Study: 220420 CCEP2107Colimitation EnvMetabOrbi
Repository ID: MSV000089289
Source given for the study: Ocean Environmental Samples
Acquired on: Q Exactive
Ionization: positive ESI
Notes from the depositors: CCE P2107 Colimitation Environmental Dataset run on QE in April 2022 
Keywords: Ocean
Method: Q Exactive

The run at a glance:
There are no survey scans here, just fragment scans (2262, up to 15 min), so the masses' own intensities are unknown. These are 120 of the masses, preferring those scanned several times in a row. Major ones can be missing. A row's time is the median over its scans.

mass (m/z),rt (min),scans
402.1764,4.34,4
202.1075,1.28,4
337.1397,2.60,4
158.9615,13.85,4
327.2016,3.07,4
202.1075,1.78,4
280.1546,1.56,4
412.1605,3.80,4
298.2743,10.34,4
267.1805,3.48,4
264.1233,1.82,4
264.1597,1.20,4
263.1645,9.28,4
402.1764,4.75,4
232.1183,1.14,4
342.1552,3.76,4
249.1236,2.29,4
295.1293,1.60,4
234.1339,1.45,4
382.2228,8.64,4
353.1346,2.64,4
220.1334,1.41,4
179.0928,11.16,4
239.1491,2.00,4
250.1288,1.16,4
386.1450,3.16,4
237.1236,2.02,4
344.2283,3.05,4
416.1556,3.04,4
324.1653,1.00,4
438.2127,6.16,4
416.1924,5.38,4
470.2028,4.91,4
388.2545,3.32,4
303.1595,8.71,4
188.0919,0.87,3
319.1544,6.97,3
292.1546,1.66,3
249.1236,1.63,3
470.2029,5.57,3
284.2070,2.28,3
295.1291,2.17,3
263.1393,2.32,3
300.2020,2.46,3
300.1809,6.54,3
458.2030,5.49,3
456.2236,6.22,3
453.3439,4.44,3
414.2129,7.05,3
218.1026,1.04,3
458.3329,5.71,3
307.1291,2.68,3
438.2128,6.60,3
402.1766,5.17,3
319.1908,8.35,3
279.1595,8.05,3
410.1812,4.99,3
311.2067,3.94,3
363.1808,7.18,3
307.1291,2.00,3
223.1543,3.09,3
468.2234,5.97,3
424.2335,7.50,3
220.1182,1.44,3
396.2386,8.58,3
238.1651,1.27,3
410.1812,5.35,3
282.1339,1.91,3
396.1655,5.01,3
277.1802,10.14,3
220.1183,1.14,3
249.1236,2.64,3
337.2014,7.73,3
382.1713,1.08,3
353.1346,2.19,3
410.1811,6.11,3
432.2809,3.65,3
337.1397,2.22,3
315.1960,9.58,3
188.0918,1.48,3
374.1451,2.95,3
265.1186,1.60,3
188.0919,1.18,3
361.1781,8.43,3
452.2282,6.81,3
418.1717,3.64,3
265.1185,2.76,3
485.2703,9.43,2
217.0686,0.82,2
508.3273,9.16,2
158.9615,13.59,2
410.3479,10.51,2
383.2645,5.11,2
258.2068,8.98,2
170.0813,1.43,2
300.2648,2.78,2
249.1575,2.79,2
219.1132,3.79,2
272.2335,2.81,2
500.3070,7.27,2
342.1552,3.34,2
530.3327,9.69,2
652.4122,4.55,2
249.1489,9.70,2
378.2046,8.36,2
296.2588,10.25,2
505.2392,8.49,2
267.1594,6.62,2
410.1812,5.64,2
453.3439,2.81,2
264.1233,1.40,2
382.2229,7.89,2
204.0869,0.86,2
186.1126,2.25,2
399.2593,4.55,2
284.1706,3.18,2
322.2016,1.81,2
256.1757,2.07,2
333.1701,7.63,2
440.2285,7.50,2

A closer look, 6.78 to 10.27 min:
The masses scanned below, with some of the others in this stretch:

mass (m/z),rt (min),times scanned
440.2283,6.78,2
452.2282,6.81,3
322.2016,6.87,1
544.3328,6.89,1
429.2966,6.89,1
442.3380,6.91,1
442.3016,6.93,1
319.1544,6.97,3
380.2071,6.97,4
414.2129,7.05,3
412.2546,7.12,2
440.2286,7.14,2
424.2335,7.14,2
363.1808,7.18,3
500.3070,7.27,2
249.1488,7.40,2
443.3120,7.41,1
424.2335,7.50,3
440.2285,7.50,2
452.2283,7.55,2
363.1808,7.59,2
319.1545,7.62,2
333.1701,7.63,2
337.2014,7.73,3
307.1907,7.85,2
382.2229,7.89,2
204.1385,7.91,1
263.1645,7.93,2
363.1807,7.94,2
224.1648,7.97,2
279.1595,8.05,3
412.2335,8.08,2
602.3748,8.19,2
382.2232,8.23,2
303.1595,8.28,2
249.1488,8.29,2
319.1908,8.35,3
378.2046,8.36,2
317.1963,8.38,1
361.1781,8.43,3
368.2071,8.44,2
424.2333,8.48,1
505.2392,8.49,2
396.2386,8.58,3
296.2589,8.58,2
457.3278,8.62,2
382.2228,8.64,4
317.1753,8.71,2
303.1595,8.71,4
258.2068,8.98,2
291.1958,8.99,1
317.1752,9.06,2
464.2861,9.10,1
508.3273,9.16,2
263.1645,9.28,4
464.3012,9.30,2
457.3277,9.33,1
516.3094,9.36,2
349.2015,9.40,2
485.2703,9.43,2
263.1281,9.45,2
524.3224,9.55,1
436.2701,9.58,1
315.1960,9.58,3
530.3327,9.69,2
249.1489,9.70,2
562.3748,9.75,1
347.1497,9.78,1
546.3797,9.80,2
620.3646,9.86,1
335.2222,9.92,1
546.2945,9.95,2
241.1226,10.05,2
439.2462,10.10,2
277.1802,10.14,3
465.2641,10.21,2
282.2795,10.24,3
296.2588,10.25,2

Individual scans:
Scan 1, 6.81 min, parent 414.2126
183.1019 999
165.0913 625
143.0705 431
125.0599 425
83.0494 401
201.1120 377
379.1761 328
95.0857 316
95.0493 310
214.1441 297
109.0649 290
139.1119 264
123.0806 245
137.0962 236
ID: Fragment formulas: 183.1019 C10H15O3+, 165.0913 C10H13O2+, 143.0705 C7H11O3+. Composition C20H32NO8+; not identified further.

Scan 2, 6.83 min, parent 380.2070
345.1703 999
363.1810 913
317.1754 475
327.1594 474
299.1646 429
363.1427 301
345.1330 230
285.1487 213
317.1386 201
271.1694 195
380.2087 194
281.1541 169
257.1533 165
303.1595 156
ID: Peaks explained: 363.1810 C20H27O6+, 345.1703 C20H25O5+, 327.1594 C20H23O4+, 317.1754 C19H25O4+, 299.1646 C19H23O3+, 285.1487 C18H21O3+. Likely formula C20H26O6 ([M+NH4]+, ion C20H30NO6+).

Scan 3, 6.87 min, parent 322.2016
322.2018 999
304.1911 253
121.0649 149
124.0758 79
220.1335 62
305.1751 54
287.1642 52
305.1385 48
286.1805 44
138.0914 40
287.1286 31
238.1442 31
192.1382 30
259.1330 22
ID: Composition C18H28NO4+; not identified further.

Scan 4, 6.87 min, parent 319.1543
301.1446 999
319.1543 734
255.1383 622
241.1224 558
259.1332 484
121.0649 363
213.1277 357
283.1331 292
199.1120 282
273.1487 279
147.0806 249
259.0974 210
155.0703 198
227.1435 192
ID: Composition C18H23O5+; not identified further.

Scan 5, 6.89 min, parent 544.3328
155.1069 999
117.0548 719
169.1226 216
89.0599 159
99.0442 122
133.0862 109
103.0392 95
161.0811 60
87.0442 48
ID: Fragment formulas: 169.1226 C10H17O2+, 155.1069 C9H15O2+, 117.0548 C5H9O3+, 89.0599 C4H9O2+. Likely formula C24H46O12 ([M+NH4]+, ion C24H50NO12+).

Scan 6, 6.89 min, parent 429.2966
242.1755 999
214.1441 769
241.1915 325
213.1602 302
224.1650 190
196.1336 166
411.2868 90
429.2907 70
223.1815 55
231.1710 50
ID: Peaks explained: 242.1755 C13H24NO3+, 241.1915 C13H25N2O2+, 224.1650 C13H22NO2+, 214.1441 C11H20NO3+, 213.1602 C11H21N2O2+, 196.1336 C11H18NO2+. C22H41N2O6+ fits the precursor's mass; [M+H]+ of C22H40N2O6. Structure not assigned.

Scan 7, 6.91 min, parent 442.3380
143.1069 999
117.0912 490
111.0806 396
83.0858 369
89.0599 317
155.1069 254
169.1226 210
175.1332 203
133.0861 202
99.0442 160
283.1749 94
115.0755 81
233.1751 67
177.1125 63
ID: Fragment formulas: 143.1069 C8H15O2+, 117.0912 C6H13O2+, 111.0806 C7H11O+. Likely formula C21H44O8 ([M+NH4]+, ion C21H48NO8+). Likely class: Organooxygen compounds.

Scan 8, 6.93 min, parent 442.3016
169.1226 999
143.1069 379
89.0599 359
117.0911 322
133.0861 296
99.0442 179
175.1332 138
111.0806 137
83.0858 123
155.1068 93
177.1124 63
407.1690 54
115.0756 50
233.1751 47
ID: Fragment formulas: 169.1226 C10H17O2+, 143.1069 C8H15O2+, 89.0599 C4H9O2+. Likely formula C20H40O9 ([M+NH4]+, ion C20H44NO9+).

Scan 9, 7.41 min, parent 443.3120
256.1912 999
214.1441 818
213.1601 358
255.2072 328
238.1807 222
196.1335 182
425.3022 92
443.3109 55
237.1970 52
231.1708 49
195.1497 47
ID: Fragment formulas: 256.1912 C14H26NO3+, 255.2072 C14H27N2O2+, 238.1807 C14H24NO2+, 214.1441 C11H20NO3+, 213.1601 C11H21N2O2+, 196.1335 C11H18NO2+. Likely formula C23H42N2O6 ([M+H]+, ion C23H43N2O6+). Likely class: Fatty Acyls.

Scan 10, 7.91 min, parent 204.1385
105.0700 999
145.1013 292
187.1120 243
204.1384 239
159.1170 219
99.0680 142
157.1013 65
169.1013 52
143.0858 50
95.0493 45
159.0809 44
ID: Assigned ions: 187.1120 C13H15O+, 145.1013 C11H13+, 105.0700 C8H9+. Composition C13H18NO+; not identified further.

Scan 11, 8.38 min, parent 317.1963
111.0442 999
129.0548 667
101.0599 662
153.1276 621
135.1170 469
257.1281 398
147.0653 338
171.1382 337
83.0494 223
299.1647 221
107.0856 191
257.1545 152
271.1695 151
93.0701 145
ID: Assigned ions: 129.0548 C6H9O3+, 111.0442 C6H7O2+, 101.0599 C5H9O2+. Likely formula C16H28O6 ([M+H]+, ion C16H29O6+).

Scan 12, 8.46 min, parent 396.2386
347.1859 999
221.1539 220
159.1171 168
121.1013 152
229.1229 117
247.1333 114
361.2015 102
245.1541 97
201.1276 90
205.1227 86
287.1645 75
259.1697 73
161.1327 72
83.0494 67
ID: Fragment formulas: 347.1859 C20H27O5+, 221.1539 C14H21O2+, 159.1171 C12H15+, 121.1013 C9H13+. Likely formula C21H30O6 ([M+NH4]+, ion C21H34NO6+).

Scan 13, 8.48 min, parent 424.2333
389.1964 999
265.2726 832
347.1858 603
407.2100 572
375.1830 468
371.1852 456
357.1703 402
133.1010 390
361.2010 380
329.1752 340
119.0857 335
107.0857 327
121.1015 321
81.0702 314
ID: Peaks explained: 389.1964 C22H29O6+, 371.1852 C22H27O5+, 347.1858 C20H27O5+. Likely formula C22H30O7 ([M+NH4]+, ion C22H34NO7+).

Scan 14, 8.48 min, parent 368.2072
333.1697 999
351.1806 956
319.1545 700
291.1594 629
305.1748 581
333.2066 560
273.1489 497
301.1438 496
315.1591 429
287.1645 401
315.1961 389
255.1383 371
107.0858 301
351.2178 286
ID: Fragment formulas: 351.1806 C19H27O6+, 333.1697 C19H25O5+, 319.1545 C18H23O5+, 291.1594 C17H23O4+. Likely formula C19H26O6 ([M+NH4]+, ion C19H30NO6+).

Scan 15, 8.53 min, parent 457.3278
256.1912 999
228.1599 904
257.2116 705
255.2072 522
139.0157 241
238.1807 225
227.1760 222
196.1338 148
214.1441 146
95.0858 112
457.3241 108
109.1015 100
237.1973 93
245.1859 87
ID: Peaks explained: 257.2116 C15H29O3+, 256.1912 C14H26NO3+, 228.1599 C12H22NO3+. Likely formula C24H44N2O6 ([M+H]+, ion C24H45N2O6+).

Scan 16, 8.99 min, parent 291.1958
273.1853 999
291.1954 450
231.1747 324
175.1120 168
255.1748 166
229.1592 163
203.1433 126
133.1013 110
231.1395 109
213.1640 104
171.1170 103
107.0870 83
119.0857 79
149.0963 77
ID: Fragment formulas: 273.1853 C18H25O2+, 231.1747 C16H23O+. Level 3: related to the [M+H]+ ion of parthenolide, C=C1C(=O)OC2C1CCC(C)=CCCC1(C)OC21, with +C3H6 (+42.0470 Da). So [M+H]+ of C18H26O3. The formula is firmer than the structure.

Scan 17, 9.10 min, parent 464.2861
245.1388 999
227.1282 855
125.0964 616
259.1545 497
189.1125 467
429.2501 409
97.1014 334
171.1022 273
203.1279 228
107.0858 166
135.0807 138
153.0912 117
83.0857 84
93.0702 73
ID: Peaks explained: 429.2501 C22H37O8+, 259.1545 C13H23O5+, 245.1388 C12H21O5+, 227.1282 C12H19O4+, 189.1125 C9H17O4+, 125.0964 C8H13O+. Likely formula C22H38O9 ([M+NH4]+, ion C22H42NO9+).
Ranked candidates for C22H38O9 [M+NH4]+: COC(=O)CCCCCCCC(=O)OCC(O)COC(=O)CCCCCCCC(=O)O (in silico) 5%; COC(=O)CCCCCCCC(=O)OC(CO)COC(=O)CCCCCCCC(=O)O (in silico) 4%; COC(=O)CCCCCCCC(=O)OCC(CO)OC(=O)CCCCCCCC(=O)O (in silico) 4%; something else 87%

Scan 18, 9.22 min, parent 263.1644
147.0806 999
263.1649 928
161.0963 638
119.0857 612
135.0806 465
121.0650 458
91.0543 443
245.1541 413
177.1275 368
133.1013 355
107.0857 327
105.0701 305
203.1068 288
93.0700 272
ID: Fragment formulas: 161.0963 C11H13O+, 147.0806 C10H11O+, 135.0806 C9H11O+, 121.0650 C8H9O+, 119.0857 C9H11+, 91.0543 C7H7+. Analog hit: Rupestonic acid | C=C(C(=O)O)C1CCC(C)C2CC(=O)C(C)=C2C1 | [M+H]+ | delta +14.0157 | +CH2. So [M+H]+ of C16H22O3. The scaffold is a hypothesis.

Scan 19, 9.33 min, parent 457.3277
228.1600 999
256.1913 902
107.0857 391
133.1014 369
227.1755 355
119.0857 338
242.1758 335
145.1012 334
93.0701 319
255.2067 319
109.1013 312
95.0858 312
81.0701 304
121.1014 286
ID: Fragment formulas: 256.1913 C14H26NO3+, 228.1600 C12H22NO3+, 227.1755 C12H23N2O2+, 133.1014 C10H13+, 119.0857 C9H11+, 107.0857 C8H11+. Likely formula C24H44N2O6 ([M+H]+, ion C24H45N2O6+).

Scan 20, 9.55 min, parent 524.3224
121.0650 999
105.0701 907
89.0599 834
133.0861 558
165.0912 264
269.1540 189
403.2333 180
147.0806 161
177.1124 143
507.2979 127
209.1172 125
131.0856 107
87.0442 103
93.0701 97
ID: Fragment formulas: 403.2333 C20H35O8+, 269.1540 C18H21O2+, 165.0912 C10H13O2+, 147.0806 C10H11O+, 121.0650 C8H9O+, 105.0701 C8H9+. Tentative composition C28H46NO8+.

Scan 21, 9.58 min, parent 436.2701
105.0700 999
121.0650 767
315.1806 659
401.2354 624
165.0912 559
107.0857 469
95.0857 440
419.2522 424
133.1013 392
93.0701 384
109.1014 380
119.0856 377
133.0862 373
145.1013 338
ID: Assigned ions: 121.0650 C8H9O+, 105.0700 C8H9+. Likely formula C24H34O6 ([M+NH4]+, ion C24H38NO6+).

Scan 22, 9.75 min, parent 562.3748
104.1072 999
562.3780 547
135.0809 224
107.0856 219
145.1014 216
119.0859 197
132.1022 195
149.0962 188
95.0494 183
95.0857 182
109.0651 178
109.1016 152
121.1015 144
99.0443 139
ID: Peaks explained: 145.1014 C11H13+, 135.0809 C9H11O+, 132.1022 C6H14NO2+, 119.0859 C9H11+, 107.0856 C8H11+, 104.1072 C5H14NO+. Composition C32H52NO7+; not identified further.

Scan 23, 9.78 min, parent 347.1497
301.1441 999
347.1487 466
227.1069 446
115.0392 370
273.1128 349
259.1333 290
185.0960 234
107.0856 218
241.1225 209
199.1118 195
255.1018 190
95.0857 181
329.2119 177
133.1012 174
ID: Fragments: 301.1441 C18H21O4+, 273.1128 C16H17O4+, 259.1333 C16H19O3+, 227.1069 C15H15O2+, 185.0960 C13H13O+, 115.0392 C5H7O3+. Composition C19H23O6+; not identified further.

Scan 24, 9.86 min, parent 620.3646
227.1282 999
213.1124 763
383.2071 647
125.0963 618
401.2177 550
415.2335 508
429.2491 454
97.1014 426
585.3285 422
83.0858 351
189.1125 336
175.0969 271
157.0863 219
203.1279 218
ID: Fragment formulas: 383.2071 C20H31O7+, 227.1282 C12H19O4+, 213.1124 C11H17O4+, 125.0963 C8H13O+. Likely formula C30H50O12 ([M+NH4]+, ion C30H54NO12+). Likely class: Glycerolipids.

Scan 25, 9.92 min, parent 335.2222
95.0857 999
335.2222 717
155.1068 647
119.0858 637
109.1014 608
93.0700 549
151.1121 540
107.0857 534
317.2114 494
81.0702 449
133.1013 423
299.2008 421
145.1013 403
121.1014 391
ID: Assigned ions: 119.0858 C9H11+, 109.1014 C8H13+, 95.0857 C7H11+, 93.0700 C7H9+. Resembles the [M+H]+ spectrum of terpestacin (CC1=CCC2(C)C(=O)C(=O)C(=C(C)CO)C2CCC(C)C(O)CCC(C)=CCC1, m/z 403.2843); the precursor differs by -C5H8. Ion C20H31O4+, neutral C20H30O4. Treat the relationship as a lead only.

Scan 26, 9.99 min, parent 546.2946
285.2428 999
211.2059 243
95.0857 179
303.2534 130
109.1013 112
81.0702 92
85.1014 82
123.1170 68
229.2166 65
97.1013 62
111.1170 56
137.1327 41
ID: Fragments: 285.2428 C17H33O3+, 211.2059 C14H27O+, 95.0857 C7H11+. Tentatively the lipid SQMG 14:0 (C23H44O11S, [M+NH4]+).

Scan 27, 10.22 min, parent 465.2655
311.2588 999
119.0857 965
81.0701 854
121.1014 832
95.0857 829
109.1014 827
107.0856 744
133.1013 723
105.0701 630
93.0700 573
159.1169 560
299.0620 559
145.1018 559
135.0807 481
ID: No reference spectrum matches. Formula: undetermined. Fragments with one fitting formula: 121.1014 C9H13+, 119.0857 C9H11+, 109.1014 C8H13+, 95.0857 C7H11+, 81.0701 C6H9+.

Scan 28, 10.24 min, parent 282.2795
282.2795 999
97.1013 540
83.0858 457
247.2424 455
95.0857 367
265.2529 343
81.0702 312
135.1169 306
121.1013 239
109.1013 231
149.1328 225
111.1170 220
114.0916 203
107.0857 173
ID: Peaks explained: 247.2424 C18H31+, 97.1013 C7H13+, 83.0858 C6H11+. Tentatively the lipid FA 18:1 amide (C18H35NO, [M+H]+).

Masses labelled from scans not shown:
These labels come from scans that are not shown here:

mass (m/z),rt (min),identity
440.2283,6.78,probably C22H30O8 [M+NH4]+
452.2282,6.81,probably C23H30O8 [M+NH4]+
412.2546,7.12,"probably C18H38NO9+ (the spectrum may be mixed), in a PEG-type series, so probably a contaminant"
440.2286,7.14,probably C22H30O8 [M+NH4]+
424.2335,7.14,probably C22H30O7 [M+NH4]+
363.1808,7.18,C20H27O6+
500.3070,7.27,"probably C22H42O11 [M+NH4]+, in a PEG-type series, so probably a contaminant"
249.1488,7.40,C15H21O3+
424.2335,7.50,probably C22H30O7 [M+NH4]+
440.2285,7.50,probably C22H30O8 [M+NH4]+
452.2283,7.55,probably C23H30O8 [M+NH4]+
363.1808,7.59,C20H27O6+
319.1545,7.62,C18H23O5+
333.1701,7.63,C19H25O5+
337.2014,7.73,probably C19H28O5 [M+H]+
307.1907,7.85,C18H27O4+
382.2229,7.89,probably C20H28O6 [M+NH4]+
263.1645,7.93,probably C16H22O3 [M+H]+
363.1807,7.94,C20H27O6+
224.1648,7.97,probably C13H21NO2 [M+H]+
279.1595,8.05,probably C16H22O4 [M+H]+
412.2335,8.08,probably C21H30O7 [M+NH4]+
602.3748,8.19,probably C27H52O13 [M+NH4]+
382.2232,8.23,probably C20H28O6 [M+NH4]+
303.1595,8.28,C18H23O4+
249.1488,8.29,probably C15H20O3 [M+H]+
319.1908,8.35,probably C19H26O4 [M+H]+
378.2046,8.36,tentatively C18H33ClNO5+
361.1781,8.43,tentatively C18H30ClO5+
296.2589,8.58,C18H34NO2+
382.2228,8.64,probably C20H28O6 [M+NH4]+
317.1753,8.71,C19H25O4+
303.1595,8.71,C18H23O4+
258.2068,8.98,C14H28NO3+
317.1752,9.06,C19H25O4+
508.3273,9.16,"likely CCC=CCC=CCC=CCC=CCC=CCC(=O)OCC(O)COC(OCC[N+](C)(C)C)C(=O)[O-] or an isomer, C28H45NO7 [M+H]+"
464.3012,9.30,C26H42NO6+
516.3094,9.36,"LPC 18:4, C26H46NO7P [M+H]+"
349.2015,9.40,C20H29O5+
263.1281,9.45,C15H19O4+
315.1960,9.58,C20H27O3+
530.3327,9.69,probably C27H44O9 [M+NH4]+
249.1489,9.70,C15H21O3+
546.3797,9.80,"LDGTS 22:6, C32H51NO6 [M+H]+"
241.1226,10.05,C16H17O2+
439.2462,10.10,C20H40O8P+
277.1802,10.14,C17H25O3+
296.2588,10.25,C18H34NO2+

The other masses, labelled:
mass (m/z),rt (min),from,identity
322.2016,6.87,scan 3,C18H28NO4+
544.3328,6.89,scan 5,"probably C24H46O12 [M+NH4]+, in a PEG-type series, so probably a contaminant"
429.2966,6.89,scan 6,probably C22H40N2O6 [M+H]+
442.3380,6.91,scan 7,probably C21H44O8 [M+NH4]+
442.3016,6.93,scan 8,probably C20H40O9 [M+NH4]+
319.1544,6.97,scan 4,C18H23O5+
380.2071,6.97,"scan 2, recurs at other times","probably C20H26O6 [M+NH4]+ (perhaps background, or a peak's tail)"
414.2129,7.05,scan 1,C20H32NO8+
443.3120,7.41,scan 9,probably C23H42N2O6 [M+H]+
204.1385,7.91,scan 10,C13H18NO+
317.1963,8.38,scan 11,probably C16H28O6 [M+H]+
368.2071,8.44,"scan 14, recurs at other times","probably C19H26O6 [M+NH4]+ (perhaps background, or a peak's tail)"
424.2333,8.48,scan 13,probably C22H30O7 [M+NH4]+
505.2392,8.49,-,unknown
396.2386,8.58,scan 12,probably C21H30O6 [M+NH4]+
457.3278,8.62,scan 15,probably C24H44N2O6 [M+H]+
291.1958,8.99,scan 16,probably C18H26O3 [M+H]+
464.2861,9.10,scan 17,probably C22H38O9 [M+NH4]+
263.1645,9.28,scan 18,probably C16H22O3 [M+H]+
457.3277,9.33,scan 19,probably C24H44N2O6 [M+H]+
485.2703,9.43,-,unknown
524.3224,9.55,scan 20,tentatively C28H46NO8+
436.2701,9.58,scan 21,probably C24H34O6 [M+NH4]+
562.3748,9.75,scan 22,C32H52NO7+
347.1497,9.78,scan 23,C19H23O6+
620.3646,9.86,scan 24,probably C30H50O12 [M+NH4]+
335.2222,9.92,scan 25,probably C20H30O4 [M+H]+
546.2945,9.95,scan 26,"tentatively SQMG 14:0, C23H44O11S [M+NH4]+"
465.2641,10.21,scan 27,unknown
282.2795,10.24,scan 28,"tentatively FA 18:1 amide, C18H35NO [M+H]+, usually a lab contaminant"